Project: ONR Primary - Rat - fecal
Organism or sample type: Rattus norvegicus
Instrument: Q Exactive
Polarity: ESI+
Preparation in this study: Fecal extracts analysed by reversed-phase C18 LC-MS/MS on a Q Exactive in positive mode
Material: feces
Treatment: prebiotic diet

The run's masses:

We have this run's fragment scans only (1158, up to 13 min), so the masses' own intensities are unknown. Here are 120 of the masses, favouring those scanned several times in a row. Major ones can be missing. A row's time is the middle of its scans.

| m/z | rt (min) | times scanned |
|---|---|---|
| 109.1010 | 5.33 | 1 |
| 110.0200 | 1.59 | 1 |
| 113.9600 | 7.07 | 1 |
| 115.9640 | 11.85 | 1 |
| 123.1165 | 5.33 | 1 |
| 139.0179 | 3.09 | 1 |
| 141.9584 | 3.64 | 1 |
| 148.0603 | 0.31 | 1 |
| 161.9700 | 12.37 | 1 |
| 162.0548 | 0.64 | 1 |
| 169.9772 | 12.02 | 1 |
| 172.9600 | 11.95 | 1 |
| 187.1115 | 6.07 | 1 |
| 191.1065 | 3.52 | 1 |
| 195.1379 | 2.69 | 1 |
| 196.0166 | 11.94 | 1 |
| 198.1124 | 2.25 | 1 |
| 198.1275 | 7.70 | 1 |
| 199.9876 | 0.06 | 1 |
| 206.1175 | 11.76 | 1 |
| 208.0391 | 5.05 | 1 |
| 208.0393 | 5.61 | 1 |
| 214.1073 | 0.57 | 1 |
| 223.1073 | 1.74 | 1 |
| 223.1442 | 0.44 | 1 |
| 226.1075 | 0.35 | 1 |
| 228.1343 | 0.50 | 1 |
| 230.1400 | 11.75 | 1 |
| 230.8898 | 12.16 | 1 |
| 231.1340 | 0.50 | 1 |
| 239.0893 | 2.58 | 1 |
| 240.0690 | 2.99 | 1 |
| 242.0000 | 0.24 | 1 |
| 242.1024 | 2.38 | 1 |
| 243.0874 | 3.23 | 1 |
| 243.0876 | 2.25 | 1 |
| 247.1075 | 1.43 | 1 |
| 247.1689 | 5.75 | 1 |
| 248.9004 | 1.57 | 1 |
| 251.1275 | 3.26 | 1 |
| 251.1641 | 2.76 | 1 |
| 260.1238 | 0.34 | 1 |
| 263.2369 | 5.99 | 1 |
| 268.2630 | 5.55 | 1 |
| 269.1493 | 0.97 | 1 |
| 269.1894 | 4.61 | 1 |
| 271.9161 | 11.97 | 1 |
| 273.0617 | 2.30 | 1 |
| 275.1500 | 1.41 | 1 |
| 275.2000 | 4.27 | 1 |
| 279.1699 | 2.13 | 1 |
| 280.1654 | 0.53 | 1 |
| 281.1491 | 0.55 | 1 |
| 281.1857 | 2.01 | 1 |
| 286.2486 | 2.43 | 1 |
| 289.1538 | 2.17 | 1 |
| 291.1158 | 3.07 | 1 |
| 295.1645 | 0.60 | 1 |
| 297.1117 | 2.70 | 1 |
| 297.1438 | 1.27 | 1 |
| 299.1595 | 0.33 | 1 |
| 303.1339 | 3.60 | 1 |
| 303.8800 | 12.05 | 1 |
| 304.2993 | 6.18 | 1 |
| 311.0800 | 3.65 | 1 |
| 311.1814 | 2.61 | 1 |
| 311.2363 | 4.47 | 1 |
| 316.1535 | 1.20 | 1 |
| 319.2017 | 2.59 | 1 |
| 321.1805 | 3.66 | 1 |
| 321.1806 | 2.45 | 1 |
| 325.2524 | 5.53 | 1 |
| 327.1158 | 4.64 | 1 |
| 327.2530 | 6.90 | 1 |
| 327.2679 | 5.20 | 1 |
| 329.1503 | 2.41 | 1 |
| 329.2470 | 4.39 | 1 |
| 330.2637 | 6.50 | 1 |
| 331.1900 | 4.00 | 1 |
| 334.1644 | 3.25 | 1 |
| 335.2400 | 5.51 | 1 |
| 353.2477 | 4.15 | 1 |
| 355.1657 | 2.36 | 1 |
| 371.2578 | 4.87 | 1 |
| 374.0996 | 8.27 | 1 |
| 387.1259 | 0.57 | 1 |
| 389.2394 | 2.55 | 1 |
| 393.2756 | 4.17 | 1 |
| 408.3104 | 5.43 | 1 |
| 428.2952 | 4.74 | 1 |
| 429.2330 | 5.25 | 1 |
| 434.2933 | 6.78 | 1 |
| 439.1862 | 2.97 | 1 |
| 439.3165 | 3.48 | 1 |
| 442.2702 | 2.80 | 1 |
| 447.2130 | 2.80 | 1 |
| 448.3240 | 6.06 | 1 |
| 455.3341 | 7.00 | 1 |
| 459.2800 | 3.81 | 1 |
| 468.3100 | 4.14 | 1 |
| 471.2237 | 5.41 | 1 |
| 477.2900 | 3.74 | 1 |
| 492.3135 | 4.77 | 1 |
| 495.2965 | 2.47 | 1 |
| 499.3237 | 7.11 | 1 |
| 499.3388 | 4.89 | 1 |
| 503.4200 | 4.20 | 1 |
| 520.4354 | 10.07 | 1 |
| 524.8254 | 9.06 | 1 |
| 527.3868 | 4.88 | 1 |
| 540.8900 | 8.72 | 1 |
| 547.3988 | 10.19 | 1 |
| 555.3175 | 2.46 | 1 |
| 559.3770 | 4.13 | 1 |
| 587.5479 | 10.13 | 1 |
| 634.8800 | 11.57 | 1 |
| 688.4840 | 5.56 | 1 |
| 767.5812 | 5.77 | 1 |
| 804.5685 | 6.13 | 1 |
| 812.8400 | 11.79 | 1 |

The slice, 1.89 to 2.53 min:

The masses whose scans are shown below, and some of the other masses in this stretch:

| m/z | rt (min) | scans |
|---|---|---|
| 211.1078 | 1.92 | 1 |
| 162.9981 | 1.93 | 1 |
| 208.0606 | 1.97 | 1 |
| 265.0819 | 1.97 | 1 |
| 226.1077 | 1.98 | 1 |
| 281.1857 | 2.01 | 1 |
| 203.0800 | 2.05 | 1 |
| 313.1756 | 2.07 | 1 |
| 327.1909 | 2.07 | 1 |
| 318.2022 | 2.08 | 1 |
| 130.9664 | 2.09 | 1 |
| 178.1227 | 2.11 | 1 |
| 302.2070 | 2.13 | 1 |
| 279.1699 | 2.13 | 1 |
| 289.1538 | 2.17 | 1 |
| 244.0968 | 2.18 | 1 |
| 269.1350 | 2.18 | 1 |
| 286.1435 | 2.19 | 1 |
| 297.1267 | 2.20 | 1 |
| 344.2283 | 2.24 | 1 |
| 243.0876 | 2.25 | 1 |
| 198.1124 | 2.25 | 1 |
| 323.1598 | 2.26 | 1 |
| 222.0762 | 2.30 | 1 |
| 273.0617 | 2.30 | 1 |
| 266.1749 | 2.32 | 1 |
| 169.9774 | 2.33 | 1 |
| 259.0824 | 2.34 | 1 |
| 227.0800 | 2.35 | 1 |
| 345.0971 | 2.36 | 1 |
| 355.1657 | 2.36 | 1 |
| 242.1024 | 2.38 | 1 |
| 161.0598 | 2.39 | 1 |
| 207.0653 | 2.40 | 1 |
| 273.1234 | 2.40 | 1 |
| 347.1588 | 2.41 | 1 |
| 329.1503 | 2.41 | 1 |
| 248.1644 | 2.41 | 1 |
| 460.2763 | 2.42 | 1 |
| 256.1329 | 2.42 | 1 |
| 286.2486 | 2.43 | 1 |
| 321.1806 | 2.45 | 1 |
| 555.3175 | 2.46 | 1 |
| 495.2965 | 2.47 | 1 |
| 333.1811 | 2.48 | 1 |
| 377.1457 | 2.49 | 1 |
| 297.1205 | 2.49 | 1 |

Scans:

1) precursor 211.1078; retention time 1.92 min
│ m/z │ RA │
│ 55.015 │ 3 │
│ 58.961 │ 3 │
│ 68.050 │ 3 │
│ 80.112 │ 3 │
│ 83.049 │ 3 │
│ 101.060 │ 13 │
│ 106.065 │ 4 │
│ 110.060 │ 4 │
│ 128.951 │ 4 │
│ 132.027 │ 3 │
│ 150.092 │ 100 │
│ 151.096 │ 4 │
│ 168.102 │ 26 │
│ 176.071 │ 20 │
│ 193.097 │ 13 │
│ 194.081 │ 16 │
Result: Likely formula C10H14N2O3 ([M+H]+, ion C10H15N2O3+).
Peak formulas, by exact mass: 194.081 C10H12NO3+ loss of NH3 | 193.097 C10H13N2O2+ loss of H2O | 176.071 C10H10NO2+ loss of H2O + NH3 | 168.102 C9H14NO2+ loss of HNCO | 150.092 C9H12NO+ loss of CH3NO2 | 101.060 C5H9O2+
Chance of each structure for C10H14N2O3 [M+H]+: NC(=O)c1ccn(CCCCC(=O)O)c1 (in silico): 10% | something else: 90%

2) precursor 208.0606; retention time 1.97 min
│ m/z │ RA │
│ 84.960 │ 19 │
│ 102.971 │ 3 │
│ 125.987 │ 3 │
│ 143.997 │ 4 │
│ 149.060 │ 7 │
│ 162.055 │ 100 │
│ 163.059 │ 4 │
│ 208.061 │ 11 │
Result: Likely formula C10H9NO4 ([M+H]+, ion C10H10NO4+).
Peak formulas, by exact mass: 208.061 C10H10NO4+ (precursor) | 162.055 C9H8NO2+ loss of CH2O2 | 149.060 C9H9O2+ loss of CHNO2

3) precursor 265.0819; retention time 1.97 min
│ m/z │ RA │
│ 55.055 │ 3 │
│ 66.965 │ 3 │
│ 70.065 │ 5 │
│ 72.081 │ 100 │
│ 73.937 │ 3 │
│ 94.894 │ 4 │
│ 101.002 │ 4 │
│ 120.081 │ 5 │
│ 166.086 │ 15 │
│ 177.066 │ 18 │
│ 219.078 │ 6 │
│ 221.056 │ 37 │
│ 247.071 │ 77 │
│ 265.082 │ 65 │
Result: Best ion formula, uncertain: C12H13N2O5+.
Peak formulas, by exact mass: 265.082 C12H13N2O5+ (precursor) | 247.071 C12H11N2O4+ loss of H2O | 221.056 C10H9N2O4+ loss of C2H4O | 177.066 C9H9N2O2+ loss of C3H4O3 | 166.086 C9H12NO2+ loss of C3HNO3 | 120.081 C8H10N+ | 70.065 C4H8N+

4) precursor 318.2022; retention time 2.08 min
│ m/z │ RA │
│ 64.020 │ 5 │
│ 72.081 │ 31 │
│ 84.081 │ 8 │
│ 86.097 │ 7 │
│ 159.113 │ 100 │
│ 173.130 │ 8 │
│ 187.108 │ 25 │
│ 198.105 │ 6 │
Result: Likely formula C14H27N3O5 ([M+H]+, ion C14H28N3O5+).
Peak formulas, by exact mass: 187.108 C8H15N2O3+ | 159.113 C7H15N2O2+ | 86.097 C5H12N+ | 84.081 C5H10N+ | 72.081 C4H10N+
Chance of each structure for C14H27N3O5 [M+H]+: Ser-Val-Leu, CC(C)CC(NC(=O)C(NC(=O)C(N)CO)C(C)C)C(=O)O: 15% | Ser-Val-Ile, CCC(C)C(NC(=O)C(NC(=O)C(N)CO)C(C)C)C(=O)O: 12% | something else: 73%

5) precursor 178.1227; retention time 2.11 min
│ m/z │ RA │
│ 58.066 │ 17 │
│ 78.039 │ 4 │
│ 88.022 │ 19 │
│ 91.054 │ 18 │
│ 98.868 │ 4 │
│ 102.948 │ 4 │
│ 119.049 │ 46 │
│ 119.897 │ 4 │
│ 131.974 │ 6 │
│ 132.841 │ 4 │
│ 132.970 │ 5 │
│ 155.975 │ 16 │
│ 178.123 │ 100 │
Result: Composition C11H16NO+; not identified further.
Peak formulas, by exact mass: 178.123 C11H16NO+ (precursor) | 119.049 C8H7O+ loss of C3H9N | 91.054 C7H7+ loss of C4H9NO | 58.066 C3H8N+
Chance of each structure for C11H16NO [M]+: trimethyl(phenacyl)azanium, C[N+](C)(C)CC(=O)c1ccccc1: 23% | (3-formylphenyl)methyl-trimethylazanium, C[N+](C)(C)Cc1cccc(C=O)c1: 18% | (2-formylphenyl)methyl-trimethylazanium, C[N+](C)(C)Cc1ccccc1C=O: 17% | (4-formylphenyl)methyl-trimethylazanium, C[N+](C)(C)Cc1ccc(C=O)cc1: 4% | something else: 38%

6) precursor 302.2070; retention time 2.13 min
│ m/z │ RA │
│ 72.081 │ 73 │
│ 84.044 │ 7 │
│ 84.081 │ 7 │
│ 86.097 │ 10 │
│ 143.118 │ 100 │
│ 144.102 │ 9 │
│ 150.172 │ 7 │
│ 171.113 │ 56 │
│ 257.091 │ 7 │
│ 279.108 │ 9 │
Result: Likely formula C14H27N3O4 ([M+H]+, ion C14H28N3O4+).
Peak formulas, by exact mass: 171.113 C8H15N2O2+ | 144.102 C7H14NO2+ | 143.118 C7H15N2O+ | 86.097 C5H12N+ | 84.081 C5H10N+ | 84.044 C4H6NO+ | 72.081 C4H10N+
Chance of each structure for C14H27N3O4 [M+H]+: Ala-Val-Ile, CCC(C)C(NC(=O)C(NC(=O)C(C)N)C(C)C)C(=O)O: 17% | Ala-Val-Leu, CC(C)CC(NC(=O)C(NC(=O)C(C)N)C(C)C)C(=O)O: 12% | something else: 71%

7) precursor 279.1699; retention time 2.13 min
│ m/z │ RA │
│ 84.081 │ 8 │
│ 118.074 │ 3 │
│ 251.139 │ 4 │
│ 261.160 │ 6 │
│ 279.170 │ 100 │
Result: Composition C15H23N2O3+; not identified further.
Peak formulas, by exact mass: 279.170 C15H23N2O3+ (precursor) | 261.160 C15H21N2O2+ loss of H2O | 251.139 C13H19N2O3+ loss of C2H4 | 84.081 C5H10N+
Chance of each structure for C15H22N2O3 [M+H]+: NC(CN1CCCC1)C(O)c1ccc2c(c1)OCCO2: 24% | O=C1C2CC(CN3CCC(O)CC23)C2=CC(O)CCN12: 4% | something else: 72%

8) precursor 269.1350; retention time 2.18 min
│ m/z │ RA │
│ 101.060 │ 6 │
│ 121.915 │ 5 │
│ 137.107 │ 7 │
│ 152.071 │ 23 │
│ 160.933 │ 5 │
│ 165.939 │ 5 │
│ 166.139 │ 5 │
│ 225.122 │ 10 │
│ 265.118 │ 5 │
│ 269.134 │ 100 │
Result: Small ions: 101.060 C5H9O2+.

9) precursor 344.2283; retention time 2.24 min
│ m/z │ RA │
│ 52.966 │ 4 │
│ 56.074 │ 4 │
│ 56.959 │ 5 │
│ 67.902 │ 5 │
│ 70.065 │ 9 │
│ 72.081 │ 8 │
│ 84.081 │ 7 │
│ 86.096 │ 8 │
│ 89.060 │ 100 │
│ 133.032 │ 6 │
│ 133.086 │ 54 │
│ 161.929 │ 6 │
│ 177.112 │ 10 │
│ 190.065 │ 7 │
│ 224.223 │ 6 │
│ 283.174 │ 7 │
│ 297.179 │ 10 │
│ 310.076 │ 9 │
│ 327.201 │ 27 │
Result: C14H30O8, seen as [M+NH4]+; assigned to heptaethylene glycol, OCCOCCOCCOCCOCCOCCOCCO. Likely class: Organooxygen compounds.
Peak formulas, by exact mass: 327.201 C14H31O8+ loss of NH3 | 177.112 C8H17O4+ (piece *CCOCCOCCOCCO) | 133.086 C6H13O3+ (piece *CCOCCOCCO) | 89.060 C4H9O2+ (piece *CCOCCO)
Chance of each structure for C14H30O8 [M+NH4]+: heptaethylene glycol, OCCOCCOCCOCCOCCOCCOCCO: 91% | something else: 9%

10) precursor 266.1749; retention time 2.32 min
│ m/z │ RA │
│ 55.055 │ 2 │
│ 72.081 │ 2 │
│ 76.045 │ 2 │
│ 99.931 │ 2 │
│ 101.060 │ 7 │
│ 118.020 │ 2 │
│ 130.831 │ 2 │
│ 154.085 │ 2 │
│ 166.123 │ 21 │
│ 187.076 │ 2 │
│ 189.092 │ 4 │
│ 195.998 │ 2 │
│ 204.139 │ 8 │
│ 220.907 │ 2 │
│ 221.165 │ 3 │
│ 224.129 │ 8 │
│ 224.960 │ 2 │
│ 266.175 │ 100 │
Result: Composition C15H24NO3+; not identified further.
Peak formulas, by exact mass: 266.175 C15H24NO3+ (precursor) | 204.139 C13H18NO+ loss of C2H6O2 | 189.092 C12H13O2+ | 166.123 C10H16NO+ | 154.085 C8H12NO2+ | 101.060 C5H9O2+ | 72.081 C4H10N+ | 55.055 C4H7+

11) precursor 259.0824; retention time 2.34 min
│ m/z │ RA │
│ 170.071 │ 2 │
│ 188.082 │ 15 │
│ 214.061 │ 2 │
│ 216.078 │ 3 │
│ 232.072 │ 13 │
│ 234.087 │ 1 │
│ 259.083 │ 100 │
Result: Likely formula C12H10N4O3 ([M+H]+, ion C12H11N4O3+).
Peak formulas, by exact mass: 259.083 C12H11N4O3+ (precursor) | 232.072 C11H10N3O3+ loss of HCN | 216.078 C11H10N3O2+ loss of HNCO | 214.061 C11H8N3O2+ loss of CH3NO | 188.082 C10H10N3O+ loss of C2HNO2 | 170.071 C10H8N3+ loss of C2H3NO3
Chance of each structure for C12H10N4O3 [M+H]+: 8-methoxy-7-methyl-1H-benzo[g]pteridine-2,4-dione, COc1cc2nc3[nH]c(=O)[nH]c(=O)c3nc2cc1C: 10% | 11-hydroxylumichrome, Cc1cc2nc3[nH]c(=O)[nH]c(=O)c3nc2cc1CO: 7% | something else: 83%

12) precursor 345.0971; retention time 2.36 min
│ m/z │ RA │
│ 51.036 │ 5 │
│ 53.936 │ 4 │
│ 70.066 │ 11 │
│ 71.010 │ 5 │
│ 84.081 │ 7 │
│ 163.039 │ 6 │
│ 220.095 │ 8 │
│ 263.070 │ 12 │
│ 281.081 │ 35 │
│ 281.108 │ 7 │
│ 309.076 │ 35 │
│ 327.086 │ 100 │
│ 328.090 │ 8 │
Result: Losses from the precursor: H2O to 327.086, 2 H2O to 309.076, CH2O2 + H2O to 281.081. Small ions: 84.081 C5H10N+, 70.066 C4H8N+.

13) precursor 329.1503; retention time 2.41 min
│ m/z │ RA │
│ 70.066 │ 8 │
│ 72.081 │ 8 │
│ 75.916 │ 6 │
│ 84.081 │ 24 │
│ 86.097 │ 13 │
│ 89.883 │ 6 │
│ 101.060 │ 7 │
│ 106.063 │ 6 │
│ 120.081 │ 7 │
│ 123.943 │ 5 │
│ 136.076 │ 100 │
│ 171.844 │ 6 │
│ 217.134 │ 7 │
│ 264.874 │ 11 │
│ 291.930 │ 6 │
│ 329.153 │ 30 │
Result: Best ion formula, uncertain: C18H21N2O4+.
Peak formulas, by exact mass: 329.153 C18H21N2O4+ (precursor) | 217.134 C13H17N2O+ | 136.076 C8H10NO+ | 120.081 C8H10N+ | 101.060 C5H9O2+ | 86.097 C5H12N+ | 84.081 C5H10N+ | 72.081 C4H10N+ | 70.066 C4H8N+

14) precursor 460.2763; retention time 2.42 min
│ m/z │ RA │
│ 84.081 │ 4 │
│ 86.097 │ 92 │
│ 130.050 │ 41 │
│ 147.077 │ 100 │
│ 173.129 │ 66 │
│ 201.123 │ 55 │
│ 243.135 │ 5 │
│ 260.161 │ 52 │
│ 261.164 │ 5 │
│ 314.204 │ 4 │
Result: Likely formula C20H37N5O7 ([M+H]+, ion C20H38N5O7+).
Peak formulas, by exact mass: 260.161 C11H22N3O4+ | 243.135 C11H19N2O4+ | 201.123 C9H17N2O3+ | 173.129 C8H17N2O2+ | 147.077 C5H11N2O3+ | 130.050 C5H8NO3+ | 86.097 C5H12N+

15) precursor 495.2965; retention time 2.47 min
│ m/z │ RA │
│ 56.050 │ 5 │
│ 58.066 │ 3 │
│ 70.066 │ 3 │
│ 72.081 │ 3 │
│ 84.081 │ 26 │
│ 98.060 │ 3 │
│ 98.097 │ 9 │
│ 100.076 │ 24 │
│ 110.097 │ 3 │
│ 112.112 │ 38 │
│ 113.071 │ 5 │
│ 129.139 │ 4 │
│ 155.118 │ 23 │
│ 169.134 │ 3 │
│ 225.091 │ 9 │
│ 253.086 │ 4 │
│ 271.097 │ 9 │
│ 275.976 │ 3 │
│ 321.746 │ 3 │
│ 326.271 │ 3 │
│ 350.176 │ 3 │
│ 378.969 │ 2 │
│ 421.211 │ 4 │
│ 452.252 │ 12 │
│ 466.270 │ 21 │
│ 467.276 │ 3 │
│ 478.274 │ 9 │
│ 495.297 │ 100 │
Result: Likely formula C28H38N4O4 ([M+H]+, ion C28H39N4O4+).
Peak formulas, by exact mass: 495.297 C28H39N4O4+ (precursor) | 466.270 C27H36N3O4+ loss of CH3N | 421.211 C25H29N2O4+ loss of C3H10N2 | 350.176 C22H24NO3+ | 271.097 C16H15O4+ | 253.086 C16H13O3+ | 225.091 C15H13O2+ | 169.134 C9H17N2O+ | 155.118 C8H15N2O+ | 129.139 C7H17N2+ | 113.071 C5H9N2O+ | 112.112 C7H14N+ | 110.097 C7H12N+ | 100.076 C5H10NO+ | 98.097 C6H12N+ | 98.060 C5H8NO+ | 84.081 C5H10N+ | 72.081 C4H10N+ | 70.066 C4H8N+ | 58.066 C3H8N+ | 56.050 C3H6N+
Chance of each structure for C28H38N4O4 [M+H]+: O=C1CC2NCCCNCCCCN(CCCN1)C(=O)CCc1ccc(O)c(c1)Oc1ccc2cc1 (in silico): 13% | O=C1CC(c2ccc(O)cc2)NCCCNCCCCN(C(=O)C=Cc2ccc(O)cc2)CCCN1: 3% | something else: 84%

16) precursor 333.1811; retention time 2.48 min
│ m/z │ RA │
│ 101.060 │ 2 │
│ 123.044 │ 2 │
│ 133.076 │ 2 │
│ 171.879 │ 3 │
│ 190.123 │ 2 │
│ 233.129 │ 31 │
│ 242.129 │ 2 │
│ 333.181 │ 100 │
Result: Best ion formula, uncertain: C21H26NaO2+. This ion alone may not settle the call.

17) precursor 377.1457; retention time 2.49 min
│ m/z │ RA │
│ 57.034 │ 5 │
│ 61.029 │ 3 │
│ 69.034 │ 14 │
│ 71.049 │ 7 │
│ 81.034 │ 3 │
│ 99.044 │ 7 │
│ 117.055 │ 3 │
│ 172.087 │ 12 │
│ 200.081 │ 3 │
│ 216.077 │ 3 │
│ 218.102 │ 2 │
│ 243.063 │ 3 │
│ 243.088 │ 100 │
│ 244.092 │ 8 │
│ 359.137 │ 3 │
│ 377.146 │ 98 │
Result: [M+H]+ of Riboflavin (C17H20N4O6); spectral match. Cc1cc2nc3c(O)nc(=O)nc-3n(CC(O)C(O)C(O)CO)c2cc1C A positional isomer or stereoisomer could give the same spectrum.
Peak formulas, by exact mass: 377.146 C17H21N4O6+ (precursor) | 359.137 C17H19N4O5+ loss of H2O | 243.088 C12H11N4O2+ (piece *n1c2nc(=O)nc(O)c-2nc2cc(C)c(C)cc21) | 216.077 C11H10N3O2+ | 200.081 C11H10N3O+ | 172.087 C10H10N3+ | 117.055 C5H9O3+ | 99.044 C5H7O2+ | 81.034 C5H5O+ | 71.049 C4H7O+ | 69.034 C4H5O+ | 61.029 C2H5O2+ | 57.034 C3H5O+

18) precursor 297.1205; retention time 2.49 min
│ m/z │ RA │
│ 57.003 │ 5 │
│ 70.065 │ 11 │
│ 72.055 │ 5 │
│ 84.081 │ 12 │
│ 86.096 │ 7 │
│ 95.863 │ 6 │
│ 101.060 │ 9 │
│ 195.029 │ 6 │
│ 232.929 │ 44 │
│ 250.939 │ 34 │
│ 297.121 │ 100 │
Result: Best ion formula, uncertain: C15H18N2NaO3+. This ion alone may not settle the call.

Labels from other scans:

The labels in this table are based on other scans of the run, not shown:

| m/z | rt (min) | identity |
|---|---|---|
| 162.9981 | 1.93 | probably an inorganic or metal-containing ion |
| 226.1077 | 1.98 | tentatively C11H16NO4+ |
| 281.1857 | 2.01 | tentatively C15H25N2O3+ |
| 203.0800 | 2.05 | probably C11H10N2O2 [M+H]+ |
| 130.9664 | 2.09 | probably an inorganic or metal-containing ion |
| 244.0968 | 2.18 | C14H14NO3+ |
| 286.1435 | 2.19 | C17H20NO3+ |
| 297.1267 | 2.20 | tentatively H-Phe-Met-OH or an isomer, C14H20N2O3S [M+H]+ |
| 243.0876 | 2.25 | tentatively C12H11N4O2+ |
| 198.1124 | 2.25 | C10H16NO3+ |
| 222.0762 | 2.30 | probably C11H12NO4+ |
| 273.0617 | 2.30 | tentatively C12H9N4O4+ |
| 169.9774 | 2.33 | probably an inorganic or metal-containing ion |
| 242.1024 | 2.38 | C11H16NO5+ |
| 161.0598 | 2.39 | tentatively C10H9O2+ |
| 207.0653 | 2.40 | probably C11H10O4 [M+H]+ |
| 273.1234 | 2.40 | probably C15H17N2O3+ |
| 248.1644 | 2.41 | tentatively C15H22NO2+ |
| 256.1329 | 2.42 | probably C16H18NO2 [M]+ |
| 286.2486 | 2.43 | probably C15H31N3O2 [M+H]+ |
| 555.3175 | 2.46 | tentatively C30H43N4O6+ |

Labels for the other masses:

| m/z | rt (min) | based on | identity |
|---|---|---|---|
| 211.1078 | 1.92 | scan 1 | probably C10H14N2O3 [M+H]+ |
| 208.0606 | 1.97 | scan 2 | probably C10H9NO4 [M+H]+ |
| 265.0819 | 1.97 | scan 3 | tentatively C12H13N2O5+ |
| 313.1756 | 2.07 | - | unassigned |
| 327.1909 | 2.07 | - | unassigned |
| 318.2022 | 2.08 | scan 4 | probably C14H27N3O5 [M+H]+ |
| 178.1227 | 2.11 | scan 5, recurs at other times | C11H16NO+ (perhaps background, or a peak's tail) |
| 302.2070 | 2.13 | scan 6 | probably C14H27N3O4 [M+H]+ |
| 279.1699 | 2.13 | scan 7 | C15H23N2O3+ |
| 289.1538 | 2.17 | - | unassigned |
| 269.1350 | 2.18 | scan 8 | unassigned |
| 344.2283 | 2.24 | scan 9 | heptaethylene glycol, C14H30O8 [M+NH4]+, usually a lab contaminant |
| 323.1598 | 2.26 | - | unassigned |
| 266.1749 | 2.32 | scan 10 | C15H24NO3+ |
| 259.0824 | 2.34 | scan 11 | probably C12H10N4O3 [M+H]+ |
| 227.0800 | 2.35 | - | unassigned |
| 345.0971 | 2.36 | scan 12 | unassigned |
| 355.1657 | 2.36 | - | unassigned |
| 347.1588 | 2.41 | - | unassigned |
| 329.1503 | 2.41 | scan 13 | tentatively C18H21N2O4+ |
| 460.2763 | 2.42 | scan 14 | probably C20H37N5O7 [M+H]+ |
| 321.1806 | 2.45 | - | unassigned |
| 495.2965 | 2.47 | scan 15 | probably C28H38N4O4 [M+H]+ |
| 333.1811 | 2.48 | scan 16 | tentatively C21H26NaO2+ |
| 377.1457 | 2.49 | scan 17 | putatively Riboflavin, C17H20N4O6 [M+H]+ |
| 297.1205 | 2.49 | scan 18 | tentatively C15H18N2NaO3+ |